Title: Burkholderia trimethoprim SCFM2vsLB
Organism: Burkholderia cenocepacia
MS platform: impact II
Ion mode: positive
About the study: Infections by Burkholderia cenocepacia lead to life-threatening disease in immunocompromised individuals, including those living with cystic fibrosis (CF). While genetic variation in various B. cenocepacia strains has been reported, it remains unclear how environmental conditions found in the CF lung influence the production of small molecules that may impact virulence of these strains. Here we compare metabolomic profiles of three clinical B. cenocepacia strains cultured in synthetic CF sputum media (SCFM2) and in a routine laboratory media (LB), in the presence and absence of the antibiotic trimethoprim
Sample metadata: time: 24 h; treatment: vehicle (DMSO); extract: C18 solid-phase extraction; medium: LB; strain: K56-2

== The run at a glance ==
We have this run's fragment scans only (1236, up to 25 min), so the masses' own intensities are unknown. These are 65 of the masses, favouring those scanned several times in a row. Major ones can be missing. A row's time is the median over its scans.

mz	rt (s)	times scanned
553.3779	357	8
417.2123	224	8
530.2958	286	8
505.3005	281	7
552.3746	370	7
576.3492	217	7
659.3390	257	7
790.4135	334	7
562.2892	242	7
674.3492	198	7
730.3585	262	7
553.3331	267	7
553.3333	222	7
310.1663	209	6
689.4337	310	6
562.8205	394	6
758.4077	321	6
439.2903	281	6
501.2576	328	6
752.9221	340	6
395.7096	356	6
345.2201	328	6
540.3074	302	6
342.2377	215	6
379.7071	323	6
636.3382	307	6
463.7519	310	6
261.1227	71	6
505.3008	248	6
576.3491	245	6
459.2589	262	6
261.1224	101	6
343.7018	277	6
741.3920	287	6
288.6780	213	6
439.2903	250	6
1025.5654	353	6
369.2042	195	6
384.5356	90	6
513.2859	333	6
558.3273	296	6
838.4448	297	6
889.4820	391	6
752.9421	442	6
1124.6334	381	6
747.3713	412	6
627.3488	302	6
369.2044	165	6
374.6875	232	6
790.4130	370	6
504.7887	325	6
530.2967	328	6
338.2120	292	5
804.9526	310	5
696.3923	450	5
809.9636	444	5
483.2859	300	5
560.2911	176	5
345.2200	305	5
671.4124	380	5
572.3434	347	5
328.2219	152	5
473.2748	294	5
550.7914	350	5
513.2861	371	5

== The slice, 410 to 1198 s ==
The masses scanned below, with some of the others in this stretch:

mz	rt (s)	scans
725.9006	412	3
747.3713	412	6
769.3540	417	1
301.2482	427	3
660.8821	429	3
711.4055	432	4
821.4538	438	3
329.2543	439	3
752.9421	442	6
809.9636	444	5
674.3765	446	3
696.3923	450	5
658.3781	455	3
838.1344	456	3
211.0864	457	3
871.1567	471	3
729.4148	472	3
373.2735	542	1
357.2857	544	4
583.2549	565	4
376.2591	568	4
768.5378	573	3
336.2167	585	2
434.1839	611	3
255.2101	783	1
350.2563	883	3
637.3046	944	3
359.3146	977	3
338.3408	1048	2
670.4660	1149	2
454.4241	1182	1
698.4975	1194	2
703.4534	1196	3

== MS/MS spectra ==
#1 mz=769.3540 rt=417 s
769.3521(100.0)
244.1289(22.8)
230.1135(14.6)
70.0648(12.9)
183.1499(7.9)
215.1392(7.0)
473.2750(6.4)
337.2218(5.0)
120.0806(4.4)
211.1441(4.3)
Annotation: C39H50N6NaO9+; most likely C39H50N6O9 as [M+Na]+. No structure assigned. (p = 0.91). Class: Polypeptides. Another ion of the same compound would help confirm this.
Peak assignments: 769.3521 C39H50N6NaO9+ (precursor); 183.1499 C10H19N2O+; 120.0806 C8H10N+; 70.0648 C4H8N+

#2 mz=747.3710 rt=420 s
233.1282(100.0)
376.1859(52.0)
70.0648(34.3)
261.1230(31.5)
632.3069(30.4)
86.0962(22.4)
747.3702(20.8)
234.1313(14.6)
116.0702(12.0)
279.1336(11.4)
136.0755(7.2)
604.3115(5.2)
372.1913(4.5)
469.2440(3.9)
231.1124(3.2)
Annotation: Comes out with scan 1, and the two masses fit one molecule, C39H50N6O9, as [M+Na]+ there and [M+H]+ here. That would make the ion C39H51N6O9+.
Chance of each structure for C39H50N6O9 [M+H]+: CC(C)CC(NC(=O)C(Cc1ccccc1)NC(=O)C1CCC(=O)N1)C(=O)N1CCCC1C(=O)NC(Cc1ccc(O)cc1)C(=O)N1CCCC1C(=O)O (in silico), p=0.18; none of these, p=0.82
Peak assignments: 747.3702 C39H51N6O9+ (precursor); 632.3069 C34H42N5O7+; 261.1230 C14H17N2O3+; 233.1282 C13H17N2O2+; 136.0755 C8H10NO+; 116.0702 C5H10NO2+; 86.0962 C5H12N+; 70.0648 C4H8N+

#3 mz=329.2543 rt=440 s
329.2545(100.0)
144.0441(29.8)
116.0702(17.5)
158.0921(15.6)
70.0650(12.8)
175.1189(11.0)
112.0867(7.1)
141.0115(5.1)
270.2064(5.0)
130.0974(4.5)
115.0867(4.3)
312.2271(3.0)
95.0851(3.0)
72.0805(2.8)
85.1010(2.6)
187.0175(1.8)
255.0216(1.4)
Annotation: C16H33N4O3+; most likely C16H32N4O3 as [M+H]+. No structure assigned. (p = 0.98). Class: Carboxylic acids and derivatives.
Chance of each structure for C16H32N4O3 [M+H]+: C10:0 N-Acyl Arginine, CCCCCCCCCC(=O)NC(CCCNC(=N)N)C(=O)O (in silico), p=0.13; none of these, p=0.87
Peak assignments: 329.2545 C16H33N4O3+ (precursor); 312.2271 C16H30N3O3+; 270.2064 C15H28NO3+; 175.1189 C6H15N4O2+; 158.0921 C6H12N3O2+; 144.0441 C9H6NO+; 130.0974 C5H12N3O+; 116.0702 C5H10NO2+; 115.0867 C5H11N2O+; 112.0867 C5H10N3+; 95.0851 C7H11+; 85.1010 C6H13+; 72.0805 C4H10N+; 70.0650 C4H8N+

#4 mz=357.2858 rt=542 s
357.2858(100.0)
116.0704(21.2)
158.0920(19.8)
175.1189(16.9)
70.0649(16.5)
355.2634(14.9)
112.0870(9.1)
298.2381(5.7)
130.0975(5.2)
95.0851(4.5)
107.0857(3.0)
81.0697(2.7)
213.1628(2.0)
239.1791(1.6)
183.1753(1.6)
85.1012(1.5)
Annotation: Formula C18H36N4O3, ion [M+H]+. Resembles Arg-C12:0 (CCCCCCCCCCCC(=O)NC(CCCNC(=N)N)C(=O)O) but not peak for peak; possibly an isomer. Branching and double-bond position are not determined by this spectrum. Compound class: Organic acids and derivatives / Carboxylic acids and derivatives.
Peak assignments: 357.2858 C18H37N4O3+ (precursor); 298.2381 C17H32NO3+; 183.1753 C12H23O+; 175.1189 C6H15N4O2+; 158.0920 C6H12N3O2+; 130.0975 C5H12N3O+; 116.0704 C5H10NO2+; 112.0870 C5H10N3+; 95.0851 C7H11+; 85.1012 C6H13+; 81.0697 C6H9+; 70.0649 C4H8N+

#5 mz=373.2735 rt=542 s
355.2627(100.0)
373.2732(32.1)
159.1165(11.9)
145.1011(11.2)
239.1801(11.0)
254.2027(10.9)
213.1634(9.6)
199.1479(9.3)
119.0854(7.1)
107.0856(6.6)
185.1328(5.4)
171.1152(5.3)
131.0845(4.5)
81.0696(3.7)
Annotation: Ion formula C24H37O3+; adduct and structure open. (p = 1.00). Class: Steroids and steroid derivatives.
Peak assignments: 373.2732 C24H37O3+ (precursor); 355.2627 C24H35O2+; 239.1801 C18H23+; 213.1634 C16H21+; 199.1479 C15H19+; 185.1328 C14H17+; 171.1152 C13H15+; 159.1165 C12H15+; 145.1011 C11H13+; 131.0845 C10H11+; 119.0854 C9H11+; 107.0856 C8H11+

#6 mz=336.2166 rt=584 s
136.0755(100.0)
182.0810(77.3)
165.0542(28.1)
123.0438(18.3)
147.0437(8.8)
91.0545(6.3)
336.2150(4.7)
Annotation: [M+H]+ of C10:0 N-Acyl Tyrosine (C19H29NO4); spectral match. CCCCCCCCCC(=O)NC(Cc1ccc(O)cc1)C(=O)O A positional isomer or stereoisomer could give the same spectrum. (Organic acids and derivatives / Carboxylic acids and derivatives).
Peak assignments: 336.2150 C19H30NO4+ (precursor); 182.0810 C9H12NO3+ from *NC(Cc1ccc(O)cc1)C(=O)O; 165.0542 C9H9O3+ from *C(Cc1ccc(O)cc1)C(=O)O; 147.0437 C9H7O2+; 136.0755 C8H10NO+ tyrosine immonium; 123.0438 C7H7O2+; 91.0545 C7H7+ benzyl/tropylium

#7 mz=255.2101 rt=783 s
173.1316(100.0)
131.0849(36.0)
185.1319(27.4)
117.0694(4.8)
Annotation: Ion formula C19H27+; adduct and structure open. (p = 0.99).
Chance of each structure: 18-Norabieta-8,11,13-trien-4-ol, CC(C)c1ccc2c(c1)CCC1C(C)(O)CCCC21C as [M+H-H2O]+, p=0.31; CC1=CCCC2(C)c3ccc(C(C)C)cc3CCC12 as [M+H]+ (in silico), p=0.06; CC1=CCC2(C)c3ccc(C(C)C)cc3CCC2C1 as [M+H]+, p=0.04; none of these, p=0.59
Peak assignments: 185.1319 C14H17+; 173.1316 C13H17+; 131.0849 C10H11+; 117.0694 C9H9+

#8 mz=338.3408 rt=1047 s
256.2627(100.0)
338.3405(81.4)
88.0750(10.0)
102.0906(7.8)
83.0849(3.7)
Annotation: Likely N-cyclohexylhexadecanamide, CCCCCCCCCCCCCCCC(=O)NC1CCCCC1 or a close isomer (C22H43NO, [M+H]+). (p = 0.74). Class: Fatty Acyls.
Peak assignments: 338.3405 C22H44NO+ (precursor); 256.2627 C16H34NO+; 102.0906 C5H12NO+; 88.0750 C4H10NO+

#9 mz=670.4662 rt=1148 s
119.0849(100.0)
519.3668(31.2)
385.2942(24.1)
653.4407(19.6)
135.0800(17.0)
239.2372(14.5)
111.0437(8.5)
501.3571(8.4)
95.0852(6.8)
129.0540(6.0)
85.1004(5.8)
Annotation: Ion formula probably C40H64NO7+. (p = 0.70).
Chance of each structure for C40H60O7 [M+NH4]+: CCCCCCCCCCCCCCCC(=O)OCC(O)C1OC(c2ccc(C)c(C)c2)OC2COC(c3ccc(C)c(C)c3)OC21 (in silico), p=0.11; CCCCCCCCCCCCCCCC(=O)OC(CO)C1OC(c2ccc(C)c(C)c2)OC2COC(c3ccc(C)c(C)c3)OC21 (in silico), p=0.03; none of these, p=0.86
Peak assignments: 653.4407 C40H61O7+; 519.3668 C31H51O6+; 501.3571 C31H49O5+; 385.2942 C22H41O5+; 239.2372 C16H31O+; 135.0800 C9H11O+; 129.0540 C6H9O3+; 119.0849 C9H11+; 111.0437 C6H7O2+; 95.0852 C7H11+; 85.1004 C6H13+

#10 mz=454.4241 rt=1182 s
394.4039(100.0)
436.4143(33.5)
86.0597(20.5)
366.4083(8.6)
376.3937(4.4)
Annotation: C28H56NO3+; most likely C28H55NO3 as [M+H]+. No structure assigned. (p = 0.87).
Chance of each structure for C28H55NO3 [M+H]+: CCCCCCCCCCCCCCCCCCCCCCCC(=O)C(CO)NC(C)=O (in silico), p=0.12; none of these, p=0.88
Peak assignments: 436.4143 C28H54NO2+; 394.4039 C26H52NO+; 376.3937 C26H50N+; 366.4083 C25H52N+; 86.0597 C4H8NO+

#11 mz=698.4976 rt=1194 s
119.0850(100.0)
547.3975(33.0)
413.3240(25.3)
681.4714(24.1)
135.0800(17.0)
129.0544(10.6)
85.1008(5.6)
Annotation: Ion formula probably C42H68NO7+. (p = 0.64).
Chance of each structure for C42H64O7 [M+NH4]+: CCCCCCCCCCCCCCCCCC(=O)OCC(O)C1OC(c2ccc(C)c(C)c2)OC2COC(c3ccc(C)c(C)c3)OC21, p=0.33; none of these, p=0.67
Peak assignments: 681.4714 C42H65O7+; 547.3975 C33H55O6+; 413.3240 C24H45O5+; 135.0800 C9H11O+; 129.0544 C6H9O3+; 119.0850 C9H11+; 85.1008 C6H13+

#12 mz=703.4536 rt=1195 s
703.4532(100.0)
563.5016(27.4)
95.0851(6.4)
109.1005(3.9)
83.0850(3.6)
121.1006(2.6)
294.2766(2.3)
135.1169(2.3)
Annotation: Ion formula probably C42H64NaO7+. Another ion of the same compound would help confirm this.

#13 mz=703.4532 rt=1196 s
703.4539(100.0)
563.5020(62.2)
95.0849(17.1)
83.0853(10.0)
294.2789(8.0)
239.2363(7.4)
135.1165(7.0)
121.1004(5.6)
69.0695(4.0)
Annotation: Ion formula probably C42H64NaO7+. Another ion of the same compound would help confirm this.

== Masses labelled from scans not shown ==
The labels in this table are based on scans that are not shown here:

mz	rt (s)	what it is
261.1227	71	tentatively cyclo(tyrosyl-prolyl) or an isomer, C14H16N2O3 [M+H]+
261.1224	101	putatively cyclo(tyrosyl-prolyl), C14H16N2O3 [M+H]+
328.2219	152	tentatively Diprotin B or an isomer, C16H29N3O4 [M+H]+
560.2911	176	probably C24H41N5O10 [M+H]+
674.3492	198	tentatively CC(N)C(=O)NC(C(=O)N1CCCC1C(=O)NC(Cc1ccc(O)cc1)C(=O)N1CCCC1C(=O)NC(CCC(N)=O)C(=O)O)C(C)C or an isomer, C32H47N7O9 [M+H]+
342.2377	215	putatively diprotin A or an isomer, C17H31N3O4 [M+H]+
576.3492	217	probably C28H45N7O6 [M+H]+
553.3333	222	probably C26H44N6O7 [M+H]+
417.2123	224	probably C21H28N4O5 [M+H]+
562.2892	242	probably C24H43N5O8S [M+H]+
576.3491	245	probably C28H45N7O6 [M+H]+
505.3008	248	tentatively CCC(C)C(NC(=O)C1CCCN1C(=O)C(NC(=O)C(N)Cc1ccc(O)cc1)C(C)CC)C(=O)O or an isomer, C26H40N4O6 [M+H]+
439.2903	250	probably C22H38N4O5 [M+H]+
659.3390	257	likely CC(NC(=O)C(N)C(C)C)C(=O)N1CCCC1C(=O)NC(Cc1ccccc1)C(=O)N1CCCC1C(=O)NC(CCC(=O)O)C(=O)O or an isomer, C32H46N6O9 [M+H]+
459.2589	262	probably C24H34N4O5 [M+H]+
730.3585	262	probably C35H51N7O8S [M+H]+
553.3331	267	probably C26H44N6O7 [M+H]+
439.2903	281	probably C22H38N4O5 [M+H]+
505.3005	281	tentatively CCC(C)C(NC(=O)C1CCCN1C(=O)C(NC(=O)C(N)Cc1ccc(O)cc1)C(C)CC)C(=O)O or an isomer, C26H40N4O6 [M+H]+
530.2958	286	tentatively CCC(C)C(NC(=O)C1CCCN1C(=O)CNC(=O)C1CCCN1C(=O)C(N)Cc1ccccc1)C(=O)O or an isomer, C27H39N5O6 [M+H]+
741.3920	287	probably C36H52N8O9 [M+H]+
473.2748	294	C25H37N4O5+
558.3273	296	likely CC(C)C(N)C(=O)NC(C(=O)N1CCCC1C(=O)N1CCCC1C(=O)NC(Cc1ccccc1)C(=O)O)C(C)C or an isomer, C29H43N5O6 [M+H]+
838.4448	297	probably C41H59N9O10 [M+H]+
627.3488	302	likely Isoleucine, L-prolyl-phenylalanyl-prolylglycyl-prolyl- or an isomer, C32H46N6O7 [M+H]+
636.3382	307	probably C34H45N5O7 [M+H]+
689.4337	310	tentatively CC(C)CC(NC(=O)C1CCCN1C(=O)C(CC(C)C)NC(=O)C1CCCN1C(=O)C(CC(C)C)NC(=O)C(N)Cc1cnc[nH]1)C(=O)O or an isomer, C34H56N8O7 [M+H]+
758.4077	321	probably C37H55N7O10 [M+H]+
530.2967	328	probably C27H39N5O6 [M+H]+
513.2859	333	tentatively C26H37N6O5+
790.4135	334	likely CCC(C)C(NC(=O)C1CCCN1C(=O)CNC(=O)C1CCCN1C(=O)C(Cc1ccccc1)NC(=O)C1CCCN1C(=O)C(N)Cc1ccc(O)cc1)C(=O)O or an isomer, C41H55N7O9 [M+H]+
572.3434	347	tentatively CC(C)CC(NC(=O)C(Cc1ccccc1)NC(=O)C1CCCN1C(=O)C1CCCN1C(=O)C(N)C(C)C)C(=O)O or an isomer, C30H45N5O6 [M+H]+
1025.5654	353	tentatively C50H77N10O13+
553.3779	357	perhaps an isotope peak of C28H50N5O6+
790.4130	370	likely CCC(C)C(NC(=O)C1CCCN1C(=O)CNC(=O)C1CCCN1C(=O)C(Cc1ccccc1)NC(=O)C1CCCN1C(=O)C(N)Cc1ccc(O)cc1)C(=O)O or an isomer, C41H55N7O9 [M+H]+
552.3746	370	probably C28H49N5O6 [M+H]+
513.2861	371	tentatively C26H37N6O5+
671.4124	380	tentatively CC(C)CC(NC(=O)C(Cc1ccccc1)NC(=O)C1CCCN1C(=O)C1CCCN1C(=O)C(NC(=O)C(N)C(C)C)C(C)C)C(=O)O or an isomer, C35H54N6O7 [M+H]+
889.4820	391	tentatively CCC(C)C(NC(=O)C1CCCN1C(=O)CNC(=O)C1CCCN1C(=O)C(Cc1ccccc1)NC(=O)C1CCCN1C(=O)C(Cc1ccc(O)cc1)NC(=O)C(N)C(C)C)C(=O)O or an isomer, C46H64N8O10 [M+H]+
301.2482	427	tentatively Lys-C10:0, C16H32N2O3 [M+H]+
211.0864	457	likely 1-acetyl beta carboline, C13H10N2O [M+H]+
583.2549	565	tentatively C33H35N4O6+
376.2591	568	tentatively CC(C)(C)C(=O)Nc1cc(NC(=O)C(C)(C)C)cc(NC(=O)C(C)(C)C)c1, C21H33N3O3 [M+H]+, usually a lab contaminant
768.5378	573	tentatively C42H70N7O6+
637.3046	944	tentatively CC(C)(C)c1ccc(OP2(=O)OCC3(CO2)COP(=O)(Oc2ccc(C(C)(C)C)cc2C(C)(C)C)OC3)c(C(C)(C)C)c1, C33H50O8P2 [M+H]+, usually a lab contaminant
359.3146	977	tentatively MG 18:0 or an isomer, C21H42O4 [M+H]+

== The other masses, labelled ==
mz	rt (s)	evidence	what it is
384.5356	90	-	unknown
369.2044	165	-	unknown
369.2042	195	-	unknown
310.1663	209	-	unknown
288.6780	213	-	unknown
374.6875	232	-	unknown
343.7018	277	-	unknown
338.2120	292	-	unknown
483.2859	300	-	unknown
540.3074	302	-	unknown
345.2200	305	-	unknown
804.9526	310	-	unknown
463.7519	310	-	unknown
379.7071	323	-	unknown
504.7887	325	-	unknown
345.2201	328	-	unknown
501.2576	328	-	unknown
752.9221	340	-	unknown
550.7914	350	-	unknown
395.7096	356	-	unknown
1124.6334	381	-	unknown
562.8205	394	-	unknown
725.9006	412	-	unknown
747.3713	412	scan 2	probably C39H50N6O9 [M+H]+
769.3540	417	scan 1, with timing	probably [M+Na]+ of the molecule that gives 747.3713 (C39H50N6O9)
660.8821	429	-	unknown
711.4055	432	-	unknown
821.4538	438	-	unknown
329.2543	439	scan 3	probably C16H32N4O3 [M+H]+
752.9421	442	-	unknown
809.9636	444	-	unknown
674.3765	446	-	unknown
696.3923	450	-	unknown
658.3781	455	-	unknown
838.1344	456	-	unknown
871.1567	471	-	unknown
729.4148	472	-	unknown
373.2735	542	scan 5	C24H37O3+
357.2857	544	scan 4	tentatively Arg-C12:0 or an isomer, C18H36N4O3 [M+H]+
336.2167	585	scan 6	putatively C10:0 N-Acyl Tyrosine, C19H29NO4 [M+H]+
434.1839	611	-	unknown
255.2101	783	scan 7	C19H27+
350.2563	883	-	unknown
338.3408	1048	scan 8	likely N-cyclohexylhexadecanamide or an isomer, C22H43NO [M+H]+, usually a lab contaminant
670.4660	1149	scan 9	tentatively C40H64NO7+
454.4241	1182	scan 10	probably C28H55NO3 [M+H]+
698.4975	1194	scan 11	tentatively C42H68NO7+
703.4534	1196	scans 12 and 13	tentatively C42H64NaO7+

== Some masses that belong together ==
- At 412 s, 2 masses probably come from one molecule, C39H50N6O9: 747.3713 [M+H]+ and 769.3540 [M+Na]+.